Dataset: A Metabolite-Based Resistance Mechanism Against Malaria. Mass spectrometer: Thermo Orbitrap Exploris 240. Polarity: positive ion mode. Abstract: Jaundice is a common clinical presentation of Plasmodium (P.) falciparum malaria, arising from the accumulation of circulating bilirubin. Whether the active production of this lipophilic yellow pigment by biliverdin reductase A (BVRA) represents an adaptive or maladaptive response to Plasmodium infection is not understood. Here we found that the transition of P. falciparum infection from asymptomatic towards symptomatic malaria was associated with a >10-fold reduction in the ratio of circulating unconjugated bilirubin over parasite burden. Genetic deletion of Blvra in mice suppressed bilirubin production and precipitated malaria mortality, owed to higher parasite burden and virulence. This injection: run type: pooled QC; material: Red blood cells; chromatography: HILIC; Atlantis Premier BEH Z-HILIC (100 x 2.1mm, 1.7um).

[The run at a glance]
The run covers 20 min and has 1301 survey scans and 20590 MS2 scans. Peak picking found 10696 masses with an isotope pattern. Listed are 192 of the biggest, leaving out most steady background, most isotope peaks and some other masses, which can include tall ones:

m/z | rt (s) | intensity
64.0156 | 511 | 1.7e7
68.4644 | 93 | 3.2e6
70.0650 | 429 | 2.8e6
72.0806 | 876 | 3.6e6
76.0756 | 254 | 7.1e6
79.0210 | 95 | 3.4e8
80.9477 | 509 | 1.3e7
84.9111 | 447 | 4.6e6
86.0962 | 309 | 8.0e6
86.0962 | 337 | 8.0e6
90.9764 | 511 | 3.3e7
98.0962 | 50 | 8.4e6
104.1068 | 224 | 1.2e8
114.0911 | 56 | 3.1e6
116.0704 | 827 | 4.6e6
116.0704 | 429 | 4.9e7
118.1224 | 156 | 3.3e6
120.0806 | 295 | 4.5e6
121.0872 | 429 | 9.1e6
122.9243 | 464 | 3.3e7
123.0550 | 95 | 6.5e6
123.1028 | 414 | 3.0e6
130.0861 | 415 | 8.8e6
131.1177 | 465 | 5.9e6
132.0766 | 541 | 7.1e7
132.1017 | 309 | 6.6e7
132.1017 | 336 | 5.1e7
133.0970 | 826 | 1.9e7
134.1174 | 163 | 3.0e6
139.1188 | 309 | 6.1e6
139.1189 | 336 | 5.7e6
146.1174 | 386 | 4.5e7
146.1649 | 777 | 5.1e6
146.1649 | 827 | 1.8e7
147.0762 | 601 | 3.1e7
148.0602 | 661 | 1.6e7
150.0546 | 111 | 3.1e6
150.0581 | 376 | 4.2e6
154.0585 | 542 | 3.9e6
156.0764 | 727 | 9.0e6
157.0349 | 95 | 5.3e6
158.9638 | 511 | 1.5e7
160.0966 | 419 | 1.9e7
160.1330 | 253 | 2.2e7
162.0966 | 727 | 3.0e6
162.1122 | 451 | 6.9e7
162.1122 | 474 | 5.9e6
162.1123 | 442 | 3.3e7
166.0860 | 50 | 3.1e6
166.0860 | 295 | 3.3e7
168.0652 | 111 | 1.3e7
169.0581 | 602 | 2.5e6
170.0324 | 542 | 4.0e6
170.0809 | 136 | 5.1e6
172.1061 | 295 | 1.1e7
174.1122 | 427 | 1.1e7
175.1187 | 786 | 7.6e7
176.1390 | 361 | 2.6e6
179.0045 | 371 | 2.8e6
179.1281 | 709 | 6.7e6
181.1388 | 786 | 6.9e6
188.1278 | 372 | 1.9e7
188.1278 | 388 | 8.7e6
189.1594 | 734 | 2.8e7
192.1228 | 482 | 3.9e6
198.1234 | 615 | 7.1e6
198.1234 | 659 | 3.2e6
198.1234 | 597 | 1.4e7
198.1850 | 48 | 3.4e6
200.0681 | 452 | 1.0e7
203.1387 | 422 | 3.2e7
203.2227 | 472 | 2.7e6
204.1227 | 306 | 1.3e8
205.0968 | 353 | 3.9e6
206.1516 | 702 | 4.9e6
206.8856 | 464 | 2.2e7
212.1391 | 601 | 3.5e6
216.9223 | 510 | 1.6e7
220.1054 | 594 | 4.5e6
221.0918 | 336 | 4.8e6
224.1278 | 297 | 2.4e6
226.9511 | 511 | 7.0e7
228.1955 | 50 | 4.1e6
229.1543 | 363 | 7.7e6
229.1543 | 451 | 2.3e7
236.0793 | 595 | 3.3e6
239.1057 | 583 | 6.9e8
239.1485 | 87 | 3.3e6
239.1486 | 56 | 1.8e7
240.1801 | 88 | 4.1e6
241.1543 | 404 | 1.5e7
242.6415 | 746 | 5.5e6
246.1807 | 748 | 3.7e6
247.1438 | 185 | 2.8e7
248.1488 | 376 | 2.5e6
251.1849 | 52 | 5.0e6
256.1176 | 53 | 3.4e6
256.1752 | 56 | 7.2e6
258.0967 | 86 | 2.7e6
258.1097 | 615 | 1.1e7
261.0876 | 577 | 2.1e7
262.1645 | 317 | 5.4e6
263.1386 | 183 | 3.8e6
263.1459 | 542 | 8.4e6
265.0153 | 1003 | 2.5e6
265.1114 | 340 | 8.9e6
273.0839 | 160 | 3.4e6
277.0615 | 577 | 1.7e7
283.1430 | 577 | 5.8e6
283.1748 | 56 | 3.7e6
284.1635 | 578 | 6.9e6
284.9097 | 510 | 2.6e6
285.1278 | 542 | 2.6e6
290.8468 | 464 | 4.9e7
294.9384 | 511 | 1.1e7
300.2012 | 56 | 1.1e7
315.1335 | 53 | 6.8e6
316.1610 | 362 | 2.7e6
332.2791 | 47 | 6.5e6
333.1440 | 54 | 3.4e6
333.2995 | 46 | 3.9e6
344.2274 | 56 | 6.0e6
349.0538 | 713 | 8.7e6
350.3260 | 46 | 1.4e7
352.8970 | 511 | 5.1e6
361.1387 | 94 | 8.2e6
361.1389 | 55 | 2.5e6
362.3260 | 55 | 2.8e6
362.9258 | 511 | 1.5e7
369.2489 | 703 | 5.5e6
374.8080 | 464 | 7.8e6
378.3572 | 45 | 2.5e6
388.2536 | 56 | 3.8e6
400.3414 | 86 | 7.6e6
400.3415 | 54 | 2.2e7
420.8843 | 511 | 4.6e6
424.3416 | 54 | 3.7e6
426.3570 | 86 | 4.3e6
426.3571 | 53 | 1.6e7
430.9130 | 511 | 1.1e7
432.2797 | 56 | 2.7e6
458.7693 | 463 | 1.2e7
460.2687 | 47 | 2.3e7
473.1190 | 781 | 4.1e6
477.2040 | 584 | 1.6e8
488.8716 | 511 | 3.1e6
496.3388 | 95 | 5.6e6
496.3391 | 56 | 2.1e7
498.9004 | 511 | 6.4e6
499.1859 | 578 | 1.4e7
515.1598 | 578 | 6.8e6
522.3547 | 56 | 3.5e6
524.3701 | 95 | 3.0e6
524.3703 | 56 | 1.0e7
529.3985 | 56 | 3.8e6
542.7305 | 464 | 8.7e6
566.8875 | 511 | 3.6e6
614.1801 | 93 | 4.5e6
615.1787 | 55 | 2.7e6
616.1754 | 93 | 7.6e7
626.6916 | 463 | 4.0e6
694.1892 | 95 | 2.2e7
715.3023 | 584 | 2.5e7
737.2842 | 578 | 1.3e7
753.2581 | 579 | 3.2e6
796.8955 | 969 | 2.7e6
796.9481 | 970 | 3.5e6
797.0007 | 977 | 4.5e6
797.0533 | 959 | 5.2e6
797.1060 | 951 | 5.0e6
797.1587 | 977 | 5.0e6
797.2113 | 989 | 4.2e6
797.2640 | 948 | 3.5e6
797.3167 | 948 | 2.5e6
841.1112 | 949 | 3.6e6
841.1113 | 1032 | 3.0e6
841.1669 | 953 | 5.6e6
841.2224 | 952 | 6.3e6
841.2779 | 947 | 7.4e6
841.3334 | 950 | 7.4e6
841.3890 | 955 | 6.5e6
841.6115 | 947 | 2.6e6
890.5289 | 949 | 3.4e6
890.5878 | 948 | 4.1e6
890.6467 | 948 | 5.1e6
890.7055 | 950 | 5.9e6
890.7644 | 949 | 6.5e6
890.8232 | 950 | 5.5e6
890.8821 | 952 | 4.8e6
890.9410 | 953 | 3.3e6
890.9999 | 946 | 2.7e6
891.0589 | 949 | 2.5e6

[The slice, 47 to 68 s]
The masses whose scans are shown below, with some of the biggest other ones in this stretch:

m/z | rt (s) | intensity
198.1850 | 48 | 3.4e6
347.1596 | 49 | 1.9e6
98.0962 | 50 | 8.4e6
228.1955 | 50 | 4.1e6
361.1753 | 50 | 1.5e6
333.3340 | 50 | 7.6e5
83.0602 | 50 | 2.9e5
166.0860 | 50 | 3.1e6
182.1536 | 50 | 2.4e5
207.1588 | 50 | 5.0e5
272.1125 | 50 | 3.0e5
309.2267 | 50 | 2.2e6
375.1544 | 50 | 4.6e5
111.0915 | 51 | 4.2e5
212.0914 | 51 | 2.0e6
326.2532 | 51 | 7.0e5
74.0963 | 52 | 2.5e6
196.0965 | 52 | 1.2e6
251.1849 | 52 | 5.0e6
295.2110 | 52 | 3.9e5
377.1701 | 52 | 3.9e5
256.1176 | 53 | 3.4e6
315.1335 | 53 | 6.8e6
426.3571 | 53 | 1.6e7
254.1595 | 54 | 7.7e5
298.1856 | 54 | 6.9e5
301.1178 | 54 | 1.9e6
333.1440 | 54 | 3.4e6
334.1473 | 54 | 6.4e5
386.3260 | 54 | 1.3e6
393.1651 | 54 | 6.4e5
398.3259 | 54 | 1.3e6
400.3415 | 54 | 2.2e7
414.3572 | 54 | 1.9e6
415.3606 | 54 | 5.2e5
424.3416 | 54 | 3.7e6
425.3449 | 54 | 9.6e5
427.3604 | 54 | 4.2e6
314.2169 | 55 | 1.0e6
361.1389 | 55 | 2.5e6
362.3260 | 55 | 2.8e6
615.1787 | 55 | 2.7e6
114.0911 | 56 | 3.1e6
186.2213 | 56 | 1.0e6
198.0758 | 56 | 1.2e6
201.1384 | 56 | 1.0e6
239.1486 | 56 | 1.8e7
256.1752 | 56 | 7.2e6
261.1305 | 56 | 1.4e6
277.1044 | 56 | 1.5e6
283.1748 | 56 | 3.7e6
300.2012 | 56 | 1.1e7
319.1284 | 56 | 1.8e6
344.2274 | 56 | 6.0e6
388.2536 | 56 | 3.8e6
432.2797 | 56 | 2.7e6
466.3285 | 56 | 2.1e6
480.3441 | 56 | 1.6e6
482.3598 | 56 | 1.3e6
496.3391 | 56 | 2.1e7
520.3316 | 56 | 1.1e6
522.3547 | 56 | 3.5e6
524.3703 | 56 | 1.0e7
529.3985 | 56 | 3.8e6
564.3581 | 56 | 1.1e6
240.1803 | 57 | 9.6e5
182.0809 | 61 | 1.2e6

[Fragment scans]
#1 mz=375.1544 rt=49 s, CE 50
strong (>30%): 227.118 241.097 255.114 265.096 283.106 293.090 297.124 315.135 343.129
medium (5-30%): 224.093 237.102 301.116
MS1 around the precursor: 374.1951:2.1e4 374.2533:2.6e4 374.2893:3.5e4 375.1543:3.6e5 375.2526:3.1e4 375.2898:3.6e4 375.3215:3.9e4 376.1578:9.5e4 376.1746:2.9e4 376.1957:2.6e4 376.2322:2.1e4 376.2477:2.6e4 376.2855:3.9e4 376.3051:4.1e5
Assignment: Composition C19H23N2O6+; not identified further. This scan alone may not settle the call.
Possible structures for C19H22N2O6 [M+H]+ (probability): 22% Cc1cc2cc3c(=O)[nH]c(=O)cc-3n(CC(O)C(O)C(O)CO)c2cc1C; 78% something else
Fragment ions: 227.118 = C14H15N2O+; 237.102 = C15H13N2O+; 241.097 = C14H13N2O2+; 255.114 = C15H15N2O2+; 283.106 = C13H17NO6+•; 293.090 = C14H15NO6+•; 343.129 = C18H19N2O5+

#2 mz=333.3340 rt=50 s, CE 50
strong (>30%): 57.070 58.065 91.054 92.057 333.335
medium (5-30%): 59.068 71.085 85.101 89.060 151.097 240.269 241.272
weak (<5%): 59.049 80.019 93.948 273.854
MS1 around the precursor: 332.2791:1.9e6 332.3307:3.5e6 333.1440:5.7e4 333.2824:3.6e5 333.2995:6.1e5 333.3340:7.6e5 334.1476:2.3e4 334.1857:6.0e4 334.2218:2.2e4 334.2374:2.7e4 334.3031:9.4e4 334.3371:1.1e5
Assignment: Composition C23H42N+; not identified further. Class: Benzene and substituted derivatives. What was isolated is the M+1 isotope of that ion. The spectrum may be mixed.

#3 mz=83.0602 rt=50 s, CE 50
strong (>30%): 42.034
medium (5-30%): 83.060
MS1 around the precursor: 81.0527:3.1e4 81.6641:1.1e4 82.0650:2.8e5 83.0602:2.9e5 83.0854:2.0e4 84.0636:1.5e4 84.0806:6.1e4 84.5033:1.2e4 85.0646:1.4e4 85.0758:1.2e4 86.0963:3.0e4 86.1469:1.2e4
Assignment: Composition C4H7N2+; not identified further. This scan alone may not settle the call.
Fragment ions: 42.034 = C2H4N+; 83.060 = C4H7N2+ (precursor)

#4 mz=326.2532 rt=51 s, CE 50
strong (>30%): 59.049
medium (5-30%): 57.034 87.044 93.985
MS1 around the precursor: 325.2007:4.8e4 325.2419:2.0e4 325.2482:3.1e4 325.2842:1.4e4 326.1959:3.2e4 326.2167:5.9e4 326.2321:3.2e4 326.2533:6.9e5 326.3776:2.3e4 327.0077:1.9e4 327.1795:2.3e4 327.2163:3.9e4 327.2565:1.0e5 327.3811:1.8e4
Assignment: Tentative composition C15H36NO6+.
Fragment ions: 57.034 = C3H5O+; 59.049 = C3H7O+; 87.044 = C4H7O2+

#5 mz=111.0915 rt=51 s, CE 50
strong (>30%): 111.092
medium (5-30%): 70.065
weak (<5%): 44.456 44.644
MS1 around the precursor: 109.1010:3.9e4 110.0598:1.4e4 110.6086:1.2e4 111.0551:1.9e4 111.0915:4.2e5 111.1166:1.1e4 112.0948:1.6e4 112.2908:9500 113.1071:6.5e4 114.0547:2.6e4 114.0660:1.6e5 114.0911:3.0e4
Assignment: Composition C6H11N2+; not identified further. This scan alone may not settle the call.
Fragment ions: 70.065 = C4H8N+; 111.092 = C6H11N2+ (precursor)

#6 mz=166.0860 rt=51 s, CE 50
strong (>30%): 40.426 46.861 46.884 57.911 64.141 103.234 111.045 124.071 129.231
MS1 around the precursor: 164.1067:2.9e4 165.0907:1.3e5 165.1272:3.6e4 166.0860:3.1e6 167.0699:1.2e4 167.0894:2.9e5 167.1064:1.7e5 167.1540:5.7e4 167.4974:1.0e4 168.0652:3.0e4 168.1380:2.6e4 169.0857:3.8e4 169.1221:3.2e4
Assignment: Composition C9H12NO2+; not identified further. Some main peaks are unassigned, so the spectrum may be mixed.

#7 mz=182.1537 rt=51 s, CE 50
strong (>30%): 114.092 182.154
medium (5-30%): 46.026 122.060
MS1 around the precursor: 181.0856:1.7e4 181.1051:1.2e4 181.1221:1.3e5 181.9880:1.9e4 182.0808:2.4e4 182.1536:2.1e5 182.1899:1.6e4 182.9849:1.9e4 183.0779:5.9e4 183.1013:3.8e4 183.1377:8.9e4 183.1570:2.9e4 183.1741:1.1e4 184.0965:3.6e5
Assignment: C11H20NO+; most likely C11H19NO as [M+H]+. No structure assigned.
Fragment ions: 114.092 = C6H12NO+; 182.154 = C11H20NO+ (precursor)

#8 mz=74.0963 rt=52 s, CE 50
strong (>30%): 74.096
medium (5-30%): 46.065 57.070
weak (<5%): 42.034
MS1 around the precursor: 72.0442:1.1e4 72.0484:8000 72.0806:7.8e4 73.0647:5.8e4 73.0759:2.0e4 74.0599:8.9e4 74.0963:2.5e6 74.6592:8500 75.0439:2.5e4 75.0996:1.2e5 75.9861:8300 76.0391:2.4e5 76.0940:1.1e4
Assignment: Composition C4H12N+; not identified further.
Fragment ions: 46.065 = C2H8N+; 57.070 = C4H9+; 74.096 = C4H12N+ (precursor)

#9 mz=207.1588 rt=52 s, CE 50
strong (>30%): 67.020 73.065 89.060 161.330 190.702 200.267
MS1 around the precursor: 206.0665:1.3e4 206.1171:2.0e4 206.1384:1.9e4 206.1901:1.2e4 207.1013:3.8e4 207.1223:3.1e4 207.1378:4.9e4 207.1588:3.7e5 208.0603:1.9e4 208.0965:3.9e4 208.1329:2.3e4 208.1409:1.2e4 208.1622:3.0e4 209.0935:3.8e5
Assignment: Composition C10H23O4+; not identified further. Some main peaks are unassigned, so the spectrum may be mixed.

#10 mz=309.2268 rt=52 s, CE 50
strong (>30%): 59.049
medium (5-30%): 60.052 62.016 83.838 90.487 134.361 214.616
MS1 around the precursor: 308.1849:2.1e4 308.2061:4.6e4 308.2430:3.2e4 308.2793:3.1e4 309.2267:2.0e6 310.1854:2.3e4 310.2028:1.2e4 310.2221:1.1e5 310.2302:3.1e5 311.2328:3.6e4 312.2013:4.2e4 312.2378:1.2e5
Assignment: Composition C15H33O6+; not identified further.
Possible structures for C15H32O6 [M+H]+ (probability): 42% PPG (5), CC(O)COC(C)COC(C)COC(C)COC(C)CO; 58% something else
Fragment ions: 59.049 = C3H7O+

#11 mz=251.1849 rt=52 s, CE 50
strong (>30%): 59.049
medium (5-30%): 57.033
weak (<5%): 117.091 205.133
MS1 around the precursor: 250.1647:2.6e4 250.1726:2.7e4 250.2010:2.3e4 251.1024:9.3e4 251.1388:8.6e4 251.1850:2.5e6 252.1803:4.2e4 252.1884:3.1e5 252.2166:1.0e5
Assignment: Tentatively Tetrapropylene glycol, CC(O)COC(C)COC(C)COC(C)CO (C12H26O5, [M+H]+).
Possible structures for C12H26O5 [M+H]+ (probability): 52% Tetrapropylene glycol, CC(O)COC(C)COC(C)COC(C)CO; 7% CC(O)COCC(C)OC(C)COCC(C)O; 6% 1-[2-[2-(2-hydroxypropoxy)propoxy]propoxy]propan-2-ol, CC(O)COCC(C)OCC(C)OCC(C)O; 4% 3-[3-[3-(3-hydroxypropoxy)propoxy]propoxy]propan-1-ol, OCCCOCCCOCCCOCCCO; 31% something else
Fragment ions: 57.033 = C3H5O+; 59.049 = C3H7O+

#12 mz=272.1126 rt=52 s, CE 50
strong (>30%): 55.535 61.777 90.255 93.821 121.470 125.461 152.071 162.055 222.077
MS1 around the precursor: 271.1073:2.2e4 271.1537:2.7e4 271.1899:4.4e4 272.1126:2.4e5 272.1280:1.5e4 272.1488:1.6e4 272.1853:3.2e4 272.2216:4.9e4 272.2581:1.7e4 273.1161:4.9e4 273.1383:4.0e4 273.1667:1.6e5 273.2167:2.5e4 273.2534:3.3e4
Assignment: Composition C12H18NO6+; not identified further. This scan alone may not settle the call. Some main peaks are unassigned, so the spectrum may be mixed.

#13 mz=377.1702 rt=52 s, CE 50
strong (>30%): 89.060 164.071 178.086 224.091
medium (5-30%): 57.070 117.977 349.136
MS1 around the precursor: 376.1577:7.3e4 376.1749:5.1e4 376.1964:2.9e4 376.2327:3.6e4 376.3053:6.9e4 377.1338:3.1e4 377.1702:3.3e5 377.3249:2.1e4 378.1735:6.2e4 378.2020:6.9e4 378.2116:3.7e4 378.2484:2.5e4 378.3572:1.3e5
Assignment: Tentative composition C19H25N2O6+. This scan alone may not settle the call.
Fragment ions: 57.070 = C4H9+; 89.060 = C4H9O2+; 117.977 = C2NO5+; 164.071 = C9H10NO2+; 178.086 = C10H12NO2+; 224.091 = C11H14NO4+

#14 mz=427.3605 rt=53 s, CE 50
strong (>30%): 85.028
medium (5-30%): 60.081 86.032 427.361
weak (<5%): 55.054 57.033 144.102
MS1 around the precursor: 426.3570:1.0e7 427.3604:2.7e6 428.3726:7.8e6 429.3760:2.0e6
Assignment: Composition C25H48NO4+; not identified further. Class: Fatty Acyls. What was isolated is the M+1 isotope of that ion.

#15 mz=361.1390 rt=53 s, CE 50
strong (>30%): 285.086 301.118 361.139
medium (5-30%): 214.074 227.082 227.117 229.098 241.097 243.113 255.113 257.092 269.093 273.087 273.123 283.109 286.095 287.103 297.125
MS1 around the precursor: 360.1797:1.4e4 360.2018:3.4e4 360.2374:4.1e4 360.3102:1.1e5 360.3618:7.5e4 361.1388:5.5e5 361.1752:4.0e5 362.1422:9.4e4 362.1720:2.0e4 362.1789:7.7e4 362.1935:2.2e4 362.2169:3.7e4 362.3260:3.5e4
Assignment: C18H21N2O6+; most likely C18H20N2O6 as [M+H]+. No structure assigned.
Fragment ions: 214.074 = C12H10N2O2+•; 227.082 = C13H11N2O2+; 227.117 = C14H15N2O+; 229.098 = C13H13N2O2+; 241.097 = C14H13N2O2+; 243.113 = C14H15N2O2+; 255.113 = C15H15N2O2+; 257.092 = C14H13N2O3+; 269.093 = C15H13N2O3+; 273.087 = C14H13N2O4+; 273.123 = C15H17N2O3+; 285.086 = C15H13N2O4+; 286.095 = C15H14N2O4+•; 287.103 = C15H15N2O4+; 301.118 = C16H17N2O4+; 361.139 = C18H21N2O6+ (precursor)

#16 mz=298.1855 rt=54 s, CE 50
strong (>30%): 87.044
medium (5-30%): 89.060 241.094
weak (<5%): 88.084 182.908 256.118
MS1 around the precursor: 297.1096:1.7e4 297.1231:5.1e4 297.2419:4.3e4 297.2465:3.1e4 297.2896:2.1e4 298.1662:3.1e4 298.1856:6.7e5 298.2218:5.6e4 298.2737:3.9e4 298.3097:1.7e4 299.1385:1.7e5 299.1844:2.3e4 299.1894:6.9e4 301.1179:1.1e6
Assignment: C12H28NO7+; most likely C12H24O7 as [M+NH4]+. No structure assigned. This scan alone may not settle the call.
Possible structures for C12H24O7 [M+NH4]+ (probability): 17% O=CCOCCOCCOCCOCCOCCO; 6% 1,4,7,10,13,16-hexaoxacyclooctadecan-2-ol, OC1COCCOCCOCCOCCOCCO1; 77% something else
Fragment ions: 87.044 = C4H7O2+; 89.060 = C4H9O2+

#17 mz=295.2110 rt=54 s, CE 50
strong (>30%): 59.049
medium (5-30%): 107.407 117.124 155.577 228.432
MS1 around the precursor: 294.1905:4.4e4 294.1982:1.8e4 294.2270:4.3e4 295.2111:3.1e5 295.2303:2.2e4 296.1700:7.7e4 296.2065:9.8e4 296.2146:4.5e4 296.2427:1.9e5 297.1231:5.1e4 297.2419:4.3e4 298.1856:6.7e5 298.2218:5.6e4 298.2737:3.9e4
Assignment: Tentative composition C14H31O6+. This scan alone may not settle the call.
Fragment ions: 59.049 = C3H7O+

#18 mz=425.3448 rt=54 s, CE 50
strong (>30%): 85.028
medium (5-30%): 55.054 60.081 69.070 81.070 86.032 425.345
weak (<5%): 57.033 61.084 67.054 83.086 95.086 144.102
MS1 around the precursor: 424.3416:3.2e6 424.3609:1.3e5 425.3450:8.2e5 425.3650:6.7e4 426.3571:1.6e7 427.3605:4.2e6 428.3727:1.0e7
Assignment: Tentative composition C25H46NO4+. Class: Fatty Acyls. What was isolated is the M+1 isotope of that ion.

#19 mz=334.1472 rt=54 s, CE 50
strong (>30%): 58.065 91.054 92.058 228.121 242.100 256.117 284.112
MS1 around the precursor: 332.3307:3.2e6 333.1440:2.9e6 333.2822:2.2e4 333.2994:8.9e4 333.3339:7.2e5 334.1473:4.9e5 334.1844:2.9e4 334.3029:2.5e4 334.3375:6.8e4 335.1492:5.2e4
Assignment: Tentative composition C17H21N2O5+. What was isolated is the M+1 isotope of that ion.

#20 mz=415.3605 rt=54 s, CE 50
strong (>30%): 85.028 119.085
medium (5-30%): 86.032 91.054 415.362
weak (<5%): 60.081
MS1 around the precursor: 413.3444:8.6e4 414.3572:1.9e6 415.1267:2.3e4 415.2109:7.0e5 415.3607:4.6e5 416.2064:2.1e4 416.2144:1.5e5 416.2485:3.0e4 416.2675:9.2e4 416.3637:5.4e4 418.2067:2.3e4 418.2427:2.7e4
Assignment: Composition C24H48NO4+; not identified further. What was isolated is the M+1 isotope of that ion. The spectrum may be mixed.

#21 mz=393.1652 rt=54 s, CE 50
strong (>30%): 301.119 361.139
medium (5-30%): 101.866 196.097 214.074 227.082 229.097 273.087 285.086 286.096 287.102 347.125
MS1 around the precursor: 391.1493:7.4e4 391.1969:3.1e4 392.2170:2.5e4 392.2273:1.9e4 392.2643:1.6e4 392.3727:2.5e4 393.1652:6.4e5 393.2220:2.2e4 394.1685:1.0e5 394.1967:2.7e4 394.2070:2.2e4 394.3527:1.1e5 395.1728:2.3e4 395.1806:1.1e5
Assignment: Tentative composition C19H25N2O7+.
Fragment ions: 196.097 = C10H14NO3+; 214.074 = C12H10N2O2+•; 227.082 = C13H11N2O2+; 229.097 = C13H13N2O2+; 273.087 = C14H13N2O4+; 286.096 = C15H14N2O4+•; 287.102 = C15H15N2O4+; 301.119 = C16H17N2O4+; 361.139 = C18H21N2O6+

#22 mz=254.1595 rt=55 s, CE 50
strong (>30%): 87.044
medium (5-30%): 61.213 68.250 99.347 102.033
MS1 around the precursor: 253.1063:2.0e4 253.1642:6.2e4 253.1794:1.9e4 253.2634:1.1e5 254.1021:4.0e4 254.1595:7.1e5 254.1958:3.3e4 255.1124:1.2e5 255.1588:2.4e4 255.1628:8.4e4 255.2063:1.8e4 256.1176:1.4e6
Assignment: C10H24NO6+; most likely C10H20O6 as [M+NH4]+. No structure assigned. This ion alone may not settle the call.
Fragment ions: 87.044 = C4H7O2+

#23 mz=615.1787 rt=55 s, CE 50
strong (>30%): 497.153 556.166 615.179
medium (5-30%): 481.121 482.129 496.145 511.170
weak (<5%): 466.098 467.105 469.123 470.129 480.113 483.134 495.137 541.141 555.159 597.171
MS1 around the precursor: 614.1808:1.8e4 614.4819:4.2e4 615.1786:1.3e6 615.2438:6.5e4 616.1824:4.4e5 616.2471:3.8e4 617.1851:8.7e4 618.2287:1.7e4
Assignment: Ranked ion formulas (unconfirmed): C27H32N2NaO13+, score 0.52. Top candidate: [M+Na]+ of C27H32N2O13. Assuming C27H32N2NaO13+: fragments: 541.141 C24H26N2NaO11+, 511.170 C26H27N2O9+, 497.153 C23H26N2NaO9+, 496.145 C22H26NO12+, 495.137 C23H24N2NaO9+, 482.129 C21H24NO12+, 481.121 C22H22N2NaO9+, 467.105 C21H20N2NaO9+.

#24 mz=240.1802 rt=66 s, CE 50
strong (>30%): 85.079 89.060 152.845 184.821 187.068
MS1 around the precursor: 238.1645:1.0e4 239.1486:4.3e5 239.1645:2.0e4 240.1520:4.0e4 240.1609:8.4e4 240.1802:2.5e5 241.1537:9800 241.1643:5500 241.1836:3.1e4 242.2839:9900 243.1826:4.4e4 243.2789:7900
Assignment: Composition C10H26NO5+; not identified further. This scan alone may not settle the call. Some main peaks are unassigned, so the spectrum may be mixed.

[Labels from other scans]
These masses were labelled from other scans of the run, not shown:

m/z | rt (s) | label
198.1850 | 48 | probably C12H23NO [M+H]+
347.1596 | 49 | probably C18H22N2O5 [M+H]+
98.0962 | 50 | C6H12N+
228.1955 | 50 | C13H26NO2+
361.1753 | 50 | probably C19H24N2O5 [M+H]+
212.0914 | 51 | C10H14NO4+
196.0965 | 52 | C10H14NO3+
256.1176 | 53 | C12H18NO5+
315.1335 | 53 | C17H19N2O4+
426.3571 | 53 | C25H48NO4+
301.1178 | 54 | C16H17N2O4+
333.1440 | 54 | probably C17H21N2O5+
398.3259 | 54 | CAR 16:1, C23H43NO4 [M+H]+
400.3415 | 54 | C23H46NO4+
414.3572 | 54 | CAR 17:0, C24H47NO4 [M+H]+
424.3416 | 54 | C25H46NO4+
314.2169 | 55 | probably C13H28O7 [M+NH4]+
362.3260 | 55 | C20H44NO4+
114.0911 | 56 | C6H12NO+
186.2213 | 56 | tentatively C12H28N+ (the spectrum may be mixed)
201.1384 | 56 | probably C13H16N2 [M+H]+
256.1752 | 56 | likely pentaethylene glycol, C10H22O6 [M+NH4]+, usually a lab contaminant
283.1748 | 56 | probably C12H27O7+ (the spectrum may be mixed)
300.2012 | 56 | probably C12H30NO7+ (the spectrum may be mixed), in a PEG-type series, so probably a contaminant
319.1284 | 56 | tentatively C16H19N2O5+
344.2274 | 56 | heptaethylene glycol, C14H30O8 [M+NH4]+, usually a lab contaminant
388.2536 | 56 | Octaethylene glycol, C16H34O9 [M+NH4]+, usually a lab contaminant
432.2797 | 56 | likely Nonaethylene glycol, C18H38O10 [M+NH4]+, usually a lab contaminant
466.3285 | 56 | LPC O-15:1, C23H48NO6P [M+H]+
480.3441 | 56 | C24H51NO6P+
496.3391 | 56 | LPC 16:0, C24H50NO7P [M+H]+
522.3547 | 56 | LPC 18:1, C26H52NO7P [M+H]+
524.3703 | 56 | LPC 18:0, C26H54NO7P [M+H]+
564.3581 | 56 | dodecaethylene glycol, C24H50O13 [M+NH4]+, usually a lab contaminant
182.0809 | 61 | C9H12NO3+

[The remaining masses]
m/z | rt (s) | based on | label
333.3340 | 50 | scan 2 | perhaps an isotope peak of C23H42N+
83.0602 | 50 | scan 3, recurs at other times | probably C4H7N2+ (perhaps background, or a peak's tail)
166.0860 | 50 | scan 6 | probably C9H12NO2+ (the spectrum may be mixed)
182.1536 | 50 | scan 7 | probably C11H19NO [M+H]+
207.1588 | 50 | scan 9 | probably C10H23O4+ (the spectrum may be mixed)
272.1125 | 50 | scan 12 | probably C12H18NO6+ (the spectrum may be mixed)
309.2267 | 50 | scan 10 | C15H33O6+
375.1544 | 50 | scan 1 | probably C19H23N2O6+
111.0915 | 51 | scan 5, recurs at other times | probably C6H11N2+ (perhaps background, or a peak's tail)
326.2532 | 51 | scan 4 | tentatively C15H36NO6+
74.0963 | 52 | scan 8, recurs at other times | C4H12N+ (perhaps background, or a peak's tail)
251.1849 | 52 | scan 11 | tentatively Tetrapropylene glycol, C12H26O5 [M+H]+, usually a lab contaminant
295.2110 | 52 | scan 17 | tentatively C14H31O6+
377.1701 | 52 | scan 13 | tentatively C19H25N2O6+
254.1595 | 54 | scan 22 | probably C10H20O6 [M+NH4]+
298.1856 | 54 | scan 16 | probably C12H24O7 [M+NH4]+
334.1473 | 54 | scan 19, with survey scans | probably an isotope peak of 333.1440
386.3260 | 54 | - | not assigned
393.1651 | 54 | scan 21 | tentatively C19H25N2O7+
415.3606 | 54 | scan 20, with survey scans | probably an isotope peak of 414.3572
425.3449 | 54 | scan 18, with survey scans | probably an isotope peak of 424.3416
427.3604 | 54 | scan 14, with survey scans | probably an isotope peak of 426.3571
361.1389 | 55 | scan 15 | probably C18H20N2O6 [M+H]+
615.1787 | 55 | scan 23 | not assigned
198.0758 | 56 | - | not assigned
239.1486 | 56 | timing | probably [M+H]+ of the molecule that gives 256.1752 (likely pentaethylene glycol), usually a lab contaminant
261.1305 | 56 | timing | probably [M+Na]+ of the molecule that gives 256.1752 (likely pentaethylene glycol), usually a lab contaminant
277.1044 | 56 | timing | probably [M+K]+ of the molecule that gives 256.1752 (likely pentaethylene glycol), usually a lab contaminant
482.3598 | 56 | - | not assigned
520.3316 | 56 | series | likely an ethoxylated polymer, in a series 44.026 Da apart in neutral mass
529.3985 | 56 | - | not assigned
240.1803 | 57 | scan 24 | probably C10H26NO5+ (the spectrum may be mixed)

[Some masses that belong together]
- At 56 s, 4 masses probably come from one molecule, likely pentaethylene glycol (C10H22O6), usually a lab contaminant: 256.1752 [M+NH4]+, 239.1486 [M+H]+, 261.1305 [M+Na]+ and 277.1044 [M+K]+.